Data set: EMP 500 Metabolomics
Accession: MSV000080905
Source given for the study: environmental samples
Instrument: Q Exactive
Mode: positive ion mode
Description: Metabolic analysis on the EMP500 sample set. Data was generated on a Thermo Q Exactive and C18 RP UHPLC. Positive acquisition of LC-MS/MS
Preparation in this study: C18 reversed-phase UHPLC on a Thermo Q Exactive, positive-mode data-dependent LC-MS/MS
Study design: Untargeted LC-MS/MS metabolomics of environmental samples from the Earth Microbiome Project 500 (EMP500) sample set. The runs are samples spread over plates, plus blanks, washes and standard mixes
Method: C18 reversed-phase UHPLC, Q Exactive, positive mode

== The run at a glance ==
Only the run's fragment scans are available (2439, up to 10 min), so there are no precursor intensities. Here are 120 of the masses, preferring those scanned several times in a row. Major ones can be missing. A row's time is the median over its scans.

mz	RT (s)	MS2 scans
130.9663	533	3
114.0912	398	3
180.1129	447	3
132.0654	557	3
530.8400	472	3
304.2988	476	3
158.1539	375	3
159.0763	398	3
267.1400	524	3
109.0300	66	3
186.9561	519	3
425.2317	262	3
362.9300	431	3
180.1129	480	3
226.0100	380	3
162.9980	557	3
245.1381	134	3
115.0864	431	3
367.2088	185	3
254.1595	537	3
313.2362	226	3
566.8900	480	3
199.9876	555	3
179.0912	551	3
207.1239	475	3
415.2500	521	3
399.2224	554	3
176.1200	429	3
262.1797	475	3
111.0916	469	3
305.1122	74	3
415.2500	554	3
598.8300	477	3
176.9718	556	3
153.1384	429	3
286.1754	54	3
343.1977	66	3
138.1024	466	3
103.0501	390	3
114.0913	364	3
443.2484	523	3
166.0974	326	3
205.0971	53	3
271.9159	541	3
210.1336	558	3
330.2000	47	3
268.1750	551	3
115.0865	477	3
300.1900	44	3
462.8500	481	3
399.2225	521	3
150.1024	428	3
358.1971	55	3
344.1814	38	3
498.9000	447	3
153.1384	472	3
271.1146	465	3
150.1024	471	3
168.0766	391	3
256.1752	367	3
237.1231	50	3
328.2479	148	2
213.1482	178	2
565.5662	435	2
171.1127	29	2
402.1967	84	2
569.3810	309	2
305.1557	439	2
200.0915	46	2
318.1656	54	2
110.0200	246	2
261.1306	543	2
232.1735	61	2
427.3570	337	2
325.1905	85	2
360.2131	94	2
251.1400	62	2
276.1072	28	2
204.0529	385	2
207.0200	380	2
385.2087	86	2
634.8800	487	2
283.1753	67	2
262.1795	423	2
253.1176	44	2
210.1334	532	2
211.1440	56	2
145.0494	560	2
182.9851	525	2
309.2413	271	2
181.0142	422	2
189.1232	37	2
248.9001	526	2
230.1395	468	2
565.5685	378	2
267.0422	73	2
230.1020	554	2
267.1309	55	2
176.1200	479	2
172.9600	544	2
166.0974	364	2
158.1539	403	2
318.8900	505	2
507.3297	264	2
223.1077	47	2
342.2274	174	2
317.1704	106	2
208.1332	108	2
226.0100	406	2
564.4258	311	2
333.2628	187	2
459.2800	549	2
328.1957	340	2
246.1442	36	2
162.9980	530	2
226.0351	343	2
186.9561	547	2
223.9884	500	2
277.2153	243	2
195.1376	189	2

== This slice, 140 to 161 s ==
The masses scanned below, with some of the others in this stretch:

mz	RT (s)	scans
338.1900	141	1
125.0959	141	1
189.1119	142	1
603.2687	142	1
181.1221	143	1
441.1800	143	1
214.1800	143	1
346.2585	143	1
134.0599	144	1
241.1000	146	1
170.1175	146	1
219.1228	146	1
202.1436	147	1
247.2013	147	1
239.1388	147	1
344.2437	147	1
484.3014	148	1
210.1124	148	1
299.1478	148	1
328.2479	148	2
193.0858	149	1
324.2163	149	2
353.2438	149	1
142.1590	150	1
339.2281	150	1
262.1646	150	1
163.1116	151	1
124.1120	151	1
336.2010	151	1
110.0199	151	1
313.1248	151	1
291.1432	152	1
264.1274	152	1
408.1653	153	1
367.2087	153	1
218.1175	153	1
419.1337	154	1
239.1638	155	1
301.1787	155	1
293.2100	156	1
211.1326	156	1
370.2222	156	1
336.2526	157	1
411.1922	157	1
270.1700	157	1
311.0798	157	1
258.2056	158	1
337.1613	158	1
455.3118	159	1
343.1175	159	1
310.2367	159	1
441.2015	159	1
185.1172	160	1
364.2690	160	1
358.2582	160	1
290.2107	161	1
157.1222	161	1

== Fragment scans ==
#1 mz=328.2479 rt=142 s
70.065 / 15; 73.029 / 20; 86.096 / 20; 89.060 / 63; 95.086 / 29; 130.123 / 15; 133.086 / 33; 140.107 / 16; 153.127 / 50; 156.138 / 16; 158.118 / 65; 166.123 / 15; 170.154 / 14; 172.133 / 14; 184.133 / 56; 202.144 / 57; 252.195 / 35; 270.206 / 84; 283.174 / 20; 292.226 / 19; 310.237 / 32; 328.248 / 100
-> The ion is C18H34NO4+.
Peaks: 70.065 C4H8N+ | 73.029 C3H5O2+ | 86.096 C5H12N+ | 95.086 C7H11+ | 130.123 C7H16NO+ | 140.107 C8H14NO+ | 153.127 C10H17O+ | 156.138 C9H18NO+ | 158.118 C8H16NO2+ | 166.123 C10H16NO+ | 170.154 C10H20NO+ | 172.133 C9H18NO2+ | 184.133 C10H18NO2+ | 202.144 C10H20NO3+ | 252.195 C15H26NO2+ | 270.206 C15H28NO3+ | 292.226 C18H30NO2+ | 310.237 C18H32NO3+ | 328.248 C18H34NO4+ precursor

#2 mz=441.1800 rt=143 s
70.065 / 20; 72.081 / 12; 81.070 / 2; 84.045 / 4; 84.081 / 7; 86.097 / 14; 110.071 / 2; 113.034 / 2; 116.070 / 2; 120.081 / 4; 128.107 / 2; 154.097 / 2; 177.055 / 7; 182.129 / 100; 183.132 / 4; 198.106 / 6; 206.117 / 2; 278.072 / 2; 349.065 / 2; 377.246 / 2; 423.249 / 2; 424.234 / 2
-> Low-mass fragments fit 86.097 C5H12N+, 84.081 C5H10N+, 72.081 C4H10N+, 70.065 C4H8N+.

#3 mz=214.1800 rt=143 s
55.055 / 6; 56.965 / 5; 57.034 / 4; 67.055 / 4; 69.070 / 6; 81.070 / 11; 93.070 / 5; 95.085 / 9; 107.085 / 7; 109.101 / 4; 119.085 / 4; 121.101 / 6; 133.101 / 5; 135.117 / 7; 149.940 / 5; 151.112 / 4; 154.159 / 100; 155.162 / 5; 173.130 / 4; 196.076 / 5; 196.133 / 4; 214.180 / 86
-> The ion is C12H24NO2+.
Ranked candidates for C12H23NO2 [M+H]+: 0.31 3-aminododec-6-enoic acid, CCCCCC=CCCC(N)CC(=O)O | 0.69 something else
Peaks: 55.055 C4H7+ | 57.034 C3H5O+ | 69.070 C5H9+ | 81.070 C6H9+ | 93.070 C7H9+ | 95.085 C7H11+ | 107.085 C8H11+ | 109.101 C8H13+ | 121.101 C9H13+ | 133.101 C10H13+ | 135.117 C10H15+ | 151.112 C10H15O+ | 154.159 C10H20N+ | 214.180 C12H24NO2+ precursor

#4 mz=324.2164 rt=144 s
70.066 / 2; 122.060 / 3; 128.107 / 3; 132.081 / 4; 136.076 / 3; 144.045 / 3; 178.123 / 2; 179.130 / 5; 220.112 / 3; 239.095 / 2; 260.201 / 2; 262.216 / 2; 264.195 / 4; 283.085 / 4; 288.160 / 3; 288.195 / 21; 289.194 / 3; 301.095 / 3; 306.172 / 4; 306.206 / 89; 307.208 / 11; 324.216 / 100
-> C18H30NO4+; most likely C18H29NO4 as [M+H]+. No structure assigned.
Peaks: 132.081 C9H10N+ | 264.195 C16H26NO2+ | 288.195 C18H26NO2+ | 306.206 C18H28NO3+ | 324.216 C18H30NO4+ precursor

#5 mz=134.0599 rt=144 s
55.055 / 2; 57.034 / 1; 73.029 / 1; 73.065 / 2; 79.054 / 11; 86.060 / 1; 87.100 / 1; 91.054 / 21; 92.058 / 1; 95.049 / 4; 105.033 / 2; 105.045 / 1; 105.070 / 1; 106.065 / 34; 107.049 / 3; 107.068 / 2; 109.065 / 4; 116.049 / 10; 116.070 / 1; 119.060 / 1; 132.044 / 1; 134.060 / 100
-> The ion is C8H8NO+.
Ranked candidates: 0.24 Isoindolin-1-one, OC1=NCc2ccccc21 as [M+H]+ | 0.07 2-Oxindole, O=C1Cc2ccccc2N1 as [M+H]+ | 0.05 N-Methylanthranilic Acid, CNc1ccccc1C(=O)O as [M+H-H2O]+ | 0.64 something else
Peaks: 79.054 C6H7+ | 91.054 C7H7+ | 95.049 C6H7O+ | 105.033 C7H5O+ | 106.065 C7H8N+ | 107.049 C7H7O+ | 116.049 C8H6N+ | 134.060 C8H8NO+ precursor

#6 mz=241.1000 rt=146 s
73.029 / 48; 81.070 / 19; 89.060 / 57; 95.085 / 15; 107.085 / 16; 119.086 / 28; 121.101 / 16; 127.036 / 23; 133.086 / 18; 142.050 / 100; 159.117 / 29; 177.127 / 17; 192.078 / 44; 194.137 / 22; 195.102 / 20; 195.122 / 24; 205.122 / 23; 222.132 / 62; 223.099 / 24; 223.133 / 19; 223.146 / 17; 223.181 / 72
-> Low-mass fragments fit 159.117 C12H15+, 121.101 C9H13+, 119.086 C9H11+, 107.085 C8H11+, 95.085 C7H11+, 89.060 C4H9O2+, 81.070 C6H9+, 73.029 C3H5O2+.

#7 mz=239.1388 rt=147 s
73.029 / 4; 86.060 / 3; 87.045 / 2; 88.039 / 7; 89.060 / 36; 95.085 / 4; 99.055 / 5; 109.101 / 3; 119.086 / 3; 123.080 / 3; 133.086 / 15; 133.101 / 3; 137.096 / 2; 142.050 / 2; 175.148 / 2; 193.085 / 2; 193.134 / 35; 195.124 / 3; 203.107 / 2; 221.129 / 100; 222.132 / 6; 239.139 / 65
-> C12H19N2O3+; most likely C12H18N2O3 as [M+H]+. No structure assigned.
Peaks: 88.039 C3H6NO2+ | 95.085 C7H11+ | 99.055 C4H7N2O+ | 193.134 C11H17N2O+ | 221.129 C12H17N2O2+ | 239.139 C12H19N2O3+ precursor

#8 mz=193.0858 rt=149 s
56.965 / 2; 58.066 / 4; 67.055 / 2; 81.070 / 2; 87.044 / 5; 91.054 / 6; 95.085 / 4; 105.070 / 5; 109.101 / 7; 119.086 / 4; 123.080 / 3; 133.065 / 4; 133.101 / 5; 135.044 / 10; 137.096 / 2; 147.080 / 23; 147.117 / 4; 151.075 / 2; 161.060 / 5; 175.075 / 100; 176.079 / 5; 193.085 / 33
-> C11H13O3+; most likely C11H12O3 as [M+H]+. No structure assigned.
Ranked candidates for C11H12O3 [M+H]+: 0.13 5-Methylmellein, Cc1ccc(O)c2c1CC(C)OC2=O | 0.13 8-methoxy-3-methyl-3,4-dihydro-1H-2-benzopyran-1-one, COc1cccc2c1C(=O)OC(C)C2 | 0.05 8-hydroxy-3,7-dimethyl-3,4-dihydroisochromen-1-one, Cc1ccc2c(c1O)C(=O)OC(C)C2 | 0.05 8-hydroxy-3,6-dimethyl-3,4-dihydroisochromen-1-one, Cc1cc(O)c2c(c1)CC(C)OC2=O | 0.64 something else
Peaks: 87.044 C4H7O2+ | 91.054 C7H7+ | 105.070 C8H9+ | 109.101 C8H13+ | 119.086 C9H11+ | 133.065 C9H9O+ | 135.044 C8H7O2+ | 147.080 C10H11O+ | 161.060 C10H9O2+ | 175.075 C11H11O2+ | 193.085 C11H13O3+ precursor

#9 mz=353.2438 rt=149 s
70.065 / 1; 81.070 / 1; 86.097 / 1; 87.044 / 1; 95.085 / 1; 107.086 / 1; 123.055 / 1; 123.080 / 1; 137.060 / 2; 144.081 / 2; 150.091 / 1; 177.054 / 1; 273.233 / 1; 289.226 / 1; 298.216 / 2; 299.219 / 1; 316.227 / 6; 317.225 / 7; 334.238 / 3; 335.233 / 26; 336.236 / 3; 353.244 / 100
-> C19H33N2O4+; most likely C19H32N2O4 as [M+H]+. No structure assigned. Likely class: Fatty Acyls.
Peaks: 137.060 C8H9O2+ | 144.081 C10H10N+ | 150.091 C9H12NO+ | 289.226 C18H29N2O+ | 335.233 C19H31N2O3+ | 353.244 C19H33N2O4+ precursor

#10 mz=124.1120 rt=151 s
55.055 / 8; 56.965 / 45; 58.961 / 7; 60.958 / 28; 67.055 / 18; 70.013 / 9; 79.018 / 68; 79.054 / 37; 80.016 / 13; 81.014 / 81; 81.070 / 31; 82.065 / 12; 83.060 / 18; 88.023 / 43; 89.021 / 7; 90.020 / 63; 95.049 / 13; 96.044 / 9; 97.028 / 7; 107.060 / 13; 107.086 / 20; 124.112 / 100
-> Best ion formula, uncertain: C8H14N+. May be an in-source fragment.

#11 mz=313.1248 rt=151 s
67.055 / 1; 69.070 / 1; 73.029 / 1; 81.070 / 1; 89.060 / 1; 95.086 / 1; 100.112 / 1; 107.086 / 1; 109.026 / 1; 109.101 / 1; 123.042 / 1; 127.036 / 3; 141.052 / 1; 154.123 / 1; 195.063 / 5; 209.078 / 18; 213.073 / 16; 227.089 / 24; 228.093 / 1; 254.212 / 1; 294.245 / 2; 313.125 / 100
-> C13H22NaO7+; most likely C13H22O7 as [M+Na]+. No structure assigned.
Ranked candidates for C13H22O7 [M+Na]+: 0.13 COC(=O)CC(C)OC(=O)CC(C)OC(=O)CC(C)O | 0.87 something else
Peaks: 73.029 C3H5O2+ | 81.070 C6H9+ | 127.036 C4H8NaO3+ | 141.052 C5H10NaO3+ | 195.063 C8H12NaO4+ | 209.078 C9H14NaO4+ | 213.073 C8H14NaO5+ | 227.089 C9H16NaO5+ | 313.125 C13H22NaO7+ precursor

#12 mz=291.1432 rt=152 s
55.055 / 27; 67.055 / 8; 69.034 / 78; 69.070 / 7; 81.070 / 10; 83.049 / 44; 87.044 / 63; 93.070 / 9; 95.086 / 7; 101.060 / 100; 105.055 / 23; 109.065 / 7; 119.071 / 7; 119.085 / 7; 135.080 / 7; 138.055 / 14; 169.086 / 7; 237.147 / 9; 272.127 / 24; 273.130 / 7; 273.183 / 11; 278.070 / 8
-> Elutes with scan 11, and together they fit one molecule, C13H22O7, as [M+Na]+ there and [M+H]+ here. The ion is then C13H23O7+.
Peaks: 55.055 C4H7+ | 67.055 C5H7+ | 69.034 C4H5O+ | 69.070 C5H9+ | 81.070 C6H9+ | 83.049 C5H7O+ | 87.044 C4H7O2+ | 93.070 C7H9+ | 95.086 C7H11+ | 101.060 C5H9O2+ | 105.055 C4H9O3+ | 109.065 C7H9O+ | 119.071 C5H11O3+ | 119.085 C9H11+ | 135.080 C9H11O+ | 169.086 C9H13O3+

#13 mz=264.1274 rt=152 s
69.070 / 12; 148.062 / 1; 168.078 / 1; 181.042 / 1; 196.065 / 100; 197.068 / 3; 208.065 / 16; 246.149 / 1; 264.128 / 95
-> Tentatively CSc1nc(NCC=C(C)C)c2ncn(C)c2n1 or a related isomer (C12H17N5S, [M+H]+).
Ranked candidates for C12H17N5S [M+H]+: 0.31 CSc1nc(NCC=C(C)C)c2ncn(C)c2n1 | 0.09 CSc1nc(NCC=C(C)C)c2c(ncn2C)n1 | 0.03 CSc1nc(NCC=C(C)C)c2n[nH]c(C)c2n1 | 0.57 something else
Peaks: 69.070 C5H9+ | 196.065 C7H10N5S+ | 208.065 C8H10N5S+ | 264.128 C12H18N5S+ precursor

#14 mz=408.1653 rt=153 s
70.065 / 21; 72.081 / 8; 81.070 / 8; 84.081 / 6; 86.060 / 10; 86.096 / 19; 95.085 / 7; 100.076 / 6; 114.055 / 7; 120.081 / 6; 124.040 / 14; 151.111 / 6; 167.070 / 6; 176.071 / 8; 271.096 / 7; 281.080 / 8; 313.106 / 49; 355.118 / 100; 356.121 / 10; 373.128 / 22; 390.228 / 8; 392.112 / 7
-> The ion is C20H26NO8+.
Peaks: 81.070 C6H9+ | 95.085 C7H11+ | 151.111 C10H15O+ | 167.070 C9H11O3+ | 176.071 C10H10NO2+ | 271.096 C16H15O4+ | 281.080 C17H13O4+ | 313.106 C18H17O5+ | 355.118 C20H19O6+ | 373.128 C20H21O7+

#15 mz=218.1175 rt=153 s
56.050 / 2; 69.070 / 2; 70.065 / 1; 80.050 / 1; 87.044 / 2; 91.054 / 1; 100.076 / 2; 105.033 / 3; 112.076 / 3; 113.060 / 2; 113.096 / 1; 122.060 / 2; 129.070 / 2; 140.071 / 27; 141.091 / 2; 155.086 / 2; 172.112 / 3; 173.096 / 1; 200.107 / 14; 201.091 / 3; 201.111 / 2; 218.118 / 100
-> C13H16NO2+; most likely C13H15NO2 as [M+H]+. No structure assigned.
Ranked candidates for C13H15NO2 [M+H]+: 0.35 3-benzoylazepan-2-one, O=C1NCCCCC1C(=O)c1ccccc1 | 0.04 3-phenacylpiperidin-2-one, O=C(CC1CCCNC1=O)c1ccccc1 (in silico) | 0.61 something else
Peaks: 56.050 C3H6N+ | 69.070 C5H9+ | 70.065 C4H8N+ | 80.050 C5H6N+ | 87.044 C4H7O2+ | 91.054 C7H7+ | 100.076 C5H10NO+ | 105.033 C7H5O+ | 112.076 C6H10NO+ | 113.060 C6H9O2+ | 113.096 C7H13O+ | 122.060 C7H8NO+ | 129.070 C10H9+ | 140.071 C7H10NO2+ | 141.091 C8H13O2+ | 155.086 C12H11+ | 172.112 C12H14N+ | 173.096 C12H13O+ | 200.107 C13H14NO+ | 201.091 C13H13O2+ | 218.118 C13H16NO2+ precursor

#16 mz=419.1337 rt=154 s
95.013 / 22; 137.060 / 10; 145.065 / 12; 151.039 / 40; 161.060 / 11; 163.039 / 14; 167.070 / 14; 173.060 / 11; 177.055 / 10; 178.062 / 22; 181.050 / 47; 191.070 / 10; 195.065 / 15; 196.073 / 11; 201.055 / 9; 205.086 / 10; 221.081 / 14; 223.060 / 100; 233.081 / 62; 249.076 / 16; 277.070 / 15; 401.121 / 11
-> C21H23O9+; most likely C21H22O9 as [M+H]+. No structure assigned.
Peaks: 95.013 C5H3O2+ | 137.060 C8H9O2+ | 145.065 C10H9O+ | 151.039 C8H7O3+ | 161.060 C10H9O2+ | 163.039 C9H7O3+ | 167.070 C9H11O3+ | 173.060 C11H9O2+ | 177.055 C10H9O3+ | 178.062 C10H10O3+• | 181.050 C9H9O4+ | 191.070 C11H11O3+ | 195.065 C10H11O4+ | 196.073 C10H12O4+• | 201.055 C12H9O3+ | 205.086 C12H13O3+ | 221.081 C12H13O4+ | 223.060 C11H11O5+ | 233.081 C13H13O4+ | 249.076 C13H13O5+ | 277.070 C14H13O6+ | 401.121 C21H21O8+

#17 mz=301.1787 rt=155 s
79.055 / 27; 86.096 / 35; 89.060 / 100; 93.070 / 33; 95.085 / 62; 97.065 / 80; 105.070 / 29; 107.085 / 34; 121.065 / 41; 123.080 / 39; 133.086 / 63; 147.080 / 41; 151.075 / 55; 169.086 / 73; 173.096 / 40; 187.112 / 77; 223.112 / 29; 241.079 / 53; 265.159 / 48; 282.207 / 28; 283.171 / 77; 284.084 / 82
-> Neutral losses: 2 H2O to 265.159. Low-mass fragments fit 107.085 C8H11+, 105.070 C8H9+, 95.085 C7H11+, 93.070 C7H9+, 89.060 C4H9O2+, 86.096 C5H12N+, 79.055 C6H7+.

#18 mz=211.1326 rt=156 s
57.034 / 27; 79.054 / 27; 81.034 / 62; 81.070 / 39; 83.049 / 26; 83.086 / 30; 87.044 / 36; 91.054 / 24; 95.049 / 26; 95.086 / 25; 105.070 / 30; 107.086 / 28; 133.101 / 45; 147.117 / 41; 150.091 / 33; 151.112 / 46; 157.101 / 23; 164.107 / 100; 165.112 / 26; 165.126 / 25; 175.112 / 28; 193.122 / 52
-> The ion is C12H19O3+.
Ranked candidates for C12H18O3 [M+H]+: 0.04 2-furan-octanoic acid, O=C(O)CCCCCCCc1ccco1 | 0.04 Jasmonic acid, CCC=CCC1C(=O)CCC1CC(=O)O | 0.92 something else
Peaks: 57.034 C3H5O+ | 79.054 C6H7+ | 81.034 C5H5O+ | 81.070 C6H9+ | 83.049 C5H7O+ | 83.086 C6H11+ | 87.044 C4H7O2+ | 91.054 C7H7+ | 95.049 C6H7O+ | 95.086 C7H11+ | 105.070 C8H9+ | 107.086 C8H11+ | 133.101 C10H13+ | 147.117 C11H15+ | 151.112 C10H15O+ | 157.101 C12H13+ | 175.112 C12H15O+ | 193.122 C12H17O2+

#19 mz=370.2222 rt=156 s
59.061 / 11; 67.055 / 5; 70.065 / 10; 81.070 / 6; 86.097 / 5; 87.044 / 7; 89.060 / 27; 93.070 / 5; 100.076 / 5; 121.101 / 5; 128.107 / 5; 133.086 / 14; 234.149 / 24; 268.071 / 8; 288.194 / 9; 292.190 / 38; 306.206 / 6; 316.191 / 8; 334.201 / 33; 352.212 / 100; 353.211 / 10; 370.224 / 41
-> The ion is C19H32NO6+.
Peaks: 67.055 C5H7+ | 70.065 C4H8N+ | 81.070 C6H9+ | 86.097 C5H12N+ | 87.044 C4H7O2+ | 89.060 C4H9O2+ | 93.070 C7H9+ | 100.076 C5H10NO+ | 121.101 C9H13+ | 128.107 C7H14NO+ | 133.086 C6H13O3+ | 234.149 C14H20NO2+ | 288.194 C18H26NO2+ | 292.190 C17H26NO3+ | 306.206 C18H28NO3+ | 316.191 C19H26NO3+ | 334.201 C19H28NO4+ | 352.212 C19H30NO5+ | 370.224 C19H32NO6+ precursor

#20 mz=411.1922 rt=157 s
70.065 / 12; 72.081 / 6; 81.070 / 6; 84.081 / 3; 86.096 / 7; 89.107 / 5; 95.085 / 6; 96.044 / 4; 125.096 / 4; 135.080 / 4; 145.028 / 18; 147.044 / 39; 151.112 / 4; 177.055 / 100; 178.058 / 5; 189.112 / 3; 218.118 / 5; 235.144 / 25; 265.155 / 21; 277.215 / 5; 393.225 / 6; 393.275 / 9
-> [M+H]+ of C23H26N2O5; best candidate, uncertain: COc1cc(C=CC(=O)NCCCCNC(=O)C=Cc2ccc(O)cc2)ccc1O.
Ranked candidates for C23H26N2O5 [M+H]+: 0.70 COc1cc(C=CC(=O)NCCCCNC(=O)C=Cc2ccc(O)cc2)ccc1O | 0.04 Coumaroyl feruloylputrescine, COc1cc(C=CC(=O)N(CCCCN)C(=O)C=Cc2ccc(O)cc2)ccc1O | 0.26 something else
Peaks: 70.065 C4H8N+ | 72.081 C4H10N+ | 81.070 C6H9+ | 86.096 C5H12N+ | 89.107 C4H13N2+ | 95.085 C7H11+ | 125.096 C8H13O+ | 135.080 C9H11O+ | 145.028 C9H5O2+ | 147.044 C9H7O2+ | 177.055 C10H9O3+ | 218.118 C13H16NO2+ | 235.144 C13H19N2O2+ | 265.155 C14H21N2O3+

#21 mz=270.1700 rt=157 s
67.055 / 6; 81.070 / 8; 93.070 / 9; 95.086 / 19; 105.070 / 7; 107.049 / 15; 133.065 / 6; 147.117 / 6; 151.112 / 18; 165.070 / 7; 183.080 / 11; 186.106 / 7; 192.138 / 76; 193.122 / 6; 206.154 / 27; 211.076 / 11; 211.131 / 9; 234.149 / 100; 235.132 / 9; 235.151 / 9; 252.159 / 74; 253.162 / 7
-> C14H24NO4+; most likely C14H23NO4 as [M+H]+. No structure assigned.
Peaks: 67.055 C5H7+ | 81.070 C6H9+ | 93.070 C7H9+ | 95.086 C7H11+ | 105.070 C8H9+ | 107.049 C7H7O+ | 133.065 C9H9O+ | 147.117 C11H15+ | 151.112 C10H15O+ | 192.138 C12H18NO+ | 193.122 C12H17O2+ | 206.154 C13H20NO+ | 234.149 C14H20NO2+ | 235.132 C14H19O3+ | 252.159 C14H22NO3+

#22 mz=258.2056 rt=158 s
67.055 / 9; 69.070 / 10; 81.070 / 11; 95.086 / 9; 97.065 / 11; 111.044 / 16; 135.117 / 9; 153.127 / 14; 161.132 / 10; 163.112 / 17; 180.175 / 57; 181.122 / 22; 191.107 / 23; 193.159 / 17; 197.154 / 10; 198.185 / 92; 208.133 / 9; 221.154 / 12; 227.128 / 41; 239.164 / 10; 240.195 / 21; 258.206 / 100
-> C14H28NO3+; most likely C14H27NO3 as [M+H]+. No structure assigned.
Peaks: 67.055 C5H7+ | 69.070 C5H9+ | 81.070 C6H9+ | 95.086 C7H11+ | 97.065 C6H9O+ | 111.044 C6H7O2+ | 135.117 C10H15+ | 153.127 C10H17O+ | 161.132 C12H17+ | 163.112 C11H15O+ | 180.175 C12H22N+ | 181.122 C11H17O2+ | 193.159 C13H21O+ | 197.154 C12H21O2+ | 198.185 C12H24NO+ | 240.195 C14H26NO2+ | 258.206 C14H28NO3+ precursor

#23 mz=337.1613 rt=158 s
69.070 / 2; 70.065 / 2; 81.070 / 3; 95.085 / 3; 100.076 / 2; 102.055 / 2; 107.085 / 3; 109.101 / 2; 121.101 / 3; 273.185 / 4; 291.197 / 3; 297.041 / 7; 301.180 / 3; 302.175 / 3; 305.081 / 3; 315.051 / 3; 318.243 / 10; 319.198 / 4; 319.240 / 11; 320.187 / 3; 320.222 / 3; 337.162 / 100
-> Low-mass fragments fit 121.101 C9H13+, 109.101 C8H13+, 107.085 C8H11+, 102.055 C4H8NO2+, 95.085 C7H11+, 81.070 C6H9+, 70.065 C4H8N+, 69.070 C5H9+.

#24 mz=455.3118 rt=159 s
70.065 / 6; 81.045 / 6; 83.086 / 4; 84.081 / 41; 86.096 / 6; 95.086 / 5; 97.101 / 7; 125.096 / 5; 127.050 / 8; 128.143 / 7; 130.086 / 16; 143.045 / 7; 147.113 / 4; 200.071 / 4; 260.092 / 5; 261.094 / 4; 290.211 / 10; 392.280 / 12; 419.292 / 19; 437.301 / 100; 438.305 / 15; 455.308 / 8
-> C24H43N2O6+; most likely C24H42N2O6 as [M+H]+. No structure assigned.
Peaks: 70.065 C4H8N+ | 81.045 C4H5N2+ | 83.086 C6H11+ | 84.081 C5H10N+ | 86.096 C5H12N+ | 95.086 C7H11+ | 97.101 C7H13+ | 125.096 C8H13O+ | 127.050 C5H7N2O2+ | 128.143 C8H18N+ | 130.086 C6H12NO2+ | 143.045 C5H7N2O3+ | 147.113 C6H15N2O2+ | 200.071 C12H10NO2+ | 290.211 C18H28NO2+ | 392.280 C23H38NO4+ | 419.292 C24H39N2O4+ | 437.301 C24H41N2O5+ | 455.308 C24H43N2O6+ precursor

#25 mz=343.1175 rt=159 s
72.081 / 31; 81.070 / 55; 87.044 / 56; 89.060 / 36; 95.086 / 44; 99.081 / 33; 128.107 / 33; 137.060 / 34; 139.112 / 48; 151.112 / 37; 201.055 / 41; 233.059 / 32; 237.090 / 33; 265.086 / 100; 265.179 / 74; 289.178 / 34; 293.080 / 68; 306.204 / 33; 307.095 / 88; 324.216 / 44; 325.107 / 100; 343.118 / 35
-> Neutral losses: H2O to 325.107. Low-mass fragments fit 99.081 C6H11O+, 95.086 C7H11+, 89.060 C4H9O2+, 87.044 C4H7O2+, 81.070 C6H9+, 72.081 C4H10N+.

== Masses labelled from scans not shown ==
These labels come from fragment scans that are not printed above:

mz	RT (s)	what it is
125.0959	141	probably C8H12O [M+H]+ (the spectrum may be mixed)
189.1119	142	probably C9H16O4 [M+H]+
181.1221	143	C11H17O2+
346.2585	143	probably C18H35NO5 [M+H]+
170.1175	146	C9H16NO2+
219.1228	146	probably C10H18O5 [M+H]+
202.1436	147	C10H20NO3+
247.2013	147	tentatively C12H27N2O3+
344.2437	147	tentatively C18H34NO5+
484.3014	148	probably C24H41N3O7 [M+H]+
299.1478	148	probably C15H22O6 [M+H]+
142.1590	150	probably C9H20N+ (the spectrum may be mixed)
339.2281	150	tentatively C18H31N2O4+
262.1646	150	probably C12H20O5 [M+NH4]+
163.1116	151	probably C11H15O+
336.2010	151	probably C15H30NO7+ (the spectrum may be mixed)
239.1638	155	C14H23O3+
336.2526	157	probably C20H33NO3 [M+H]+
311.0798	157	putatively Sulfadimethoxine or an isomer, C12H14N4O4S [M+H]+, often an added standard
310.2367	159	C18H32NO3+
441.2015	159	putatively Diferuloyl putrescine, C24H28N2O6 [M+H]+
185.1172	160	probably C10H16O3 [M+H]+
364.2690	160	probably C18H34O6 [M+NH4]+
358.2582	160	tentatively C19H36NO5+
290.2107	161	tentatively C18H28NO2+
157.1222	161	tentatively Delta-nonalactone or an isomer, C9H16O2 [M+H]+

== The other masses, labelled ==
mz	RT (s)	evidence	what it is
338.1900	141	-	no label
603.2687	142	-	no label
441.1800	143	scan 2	no label
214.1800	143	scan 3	C12H24NO2+
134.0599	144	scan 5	C8H8NO+
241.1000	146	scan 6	no label
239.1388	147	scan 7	probably C12H18N2O3 [M+H]+
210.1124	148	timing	probably [M+NH4]+ of the molecule that gives 193.0858 (C11H12O3)
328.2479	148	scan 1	C18H34NO4+
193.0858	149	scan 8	probably C11H12O3 [M+H]+
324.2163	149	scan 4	probably C18H29NO4 [M+H]+
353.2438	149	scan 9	probably C19H32N2O4 [M+H]+
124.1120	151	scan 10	tentatively C8H14N+
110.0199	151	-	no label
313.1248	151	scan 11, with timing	probably [M+Na]+ of the molecule that gives 291.1432 (C13H22O7)
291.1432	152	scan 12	probably C13H22O7 [M+H]+
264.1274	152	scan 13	tentatively CSc1nc(NCC=C(C)C)c2ncn(C)c2n1 or an isomer, C12H17N5S [M+H]+
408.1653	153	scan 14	C20H26NO8+
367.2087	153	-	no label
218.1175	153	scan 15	probably C13H15NO2 [M+H]+
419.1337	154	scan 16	probably C21H22O9 [M+H]+
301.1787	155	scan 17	no label
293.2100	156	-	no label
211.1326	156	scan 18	C12H19O3+
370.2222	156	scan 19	C19H32NO6+
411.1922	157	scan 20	tentatively COc1cc(C=CC(=O)NCCCCNC(=O)C=Cc2ccc(O)cc2)ccc1O, C23H26N2O5 [M+H]+
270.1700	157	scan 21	probably C14H23NO4 [M+H]+
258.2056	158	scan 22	probably C14H27NO3 [M+H]+
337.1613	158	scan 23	no label
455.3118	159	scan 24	probably C24H42N2O6 [M+H]+
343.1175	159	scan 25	no label

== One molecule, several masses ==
- At 149 s, 2 masses probably come from one molecule, C11H12O3: 193.0858 [M+H]+ and 210.1124 [M+NH4]+.
- At 152 s, 2 masses probably come from one molecule, C13H22O7: 291.1432 [M+H]+ and 313.1248 [M+Na]+.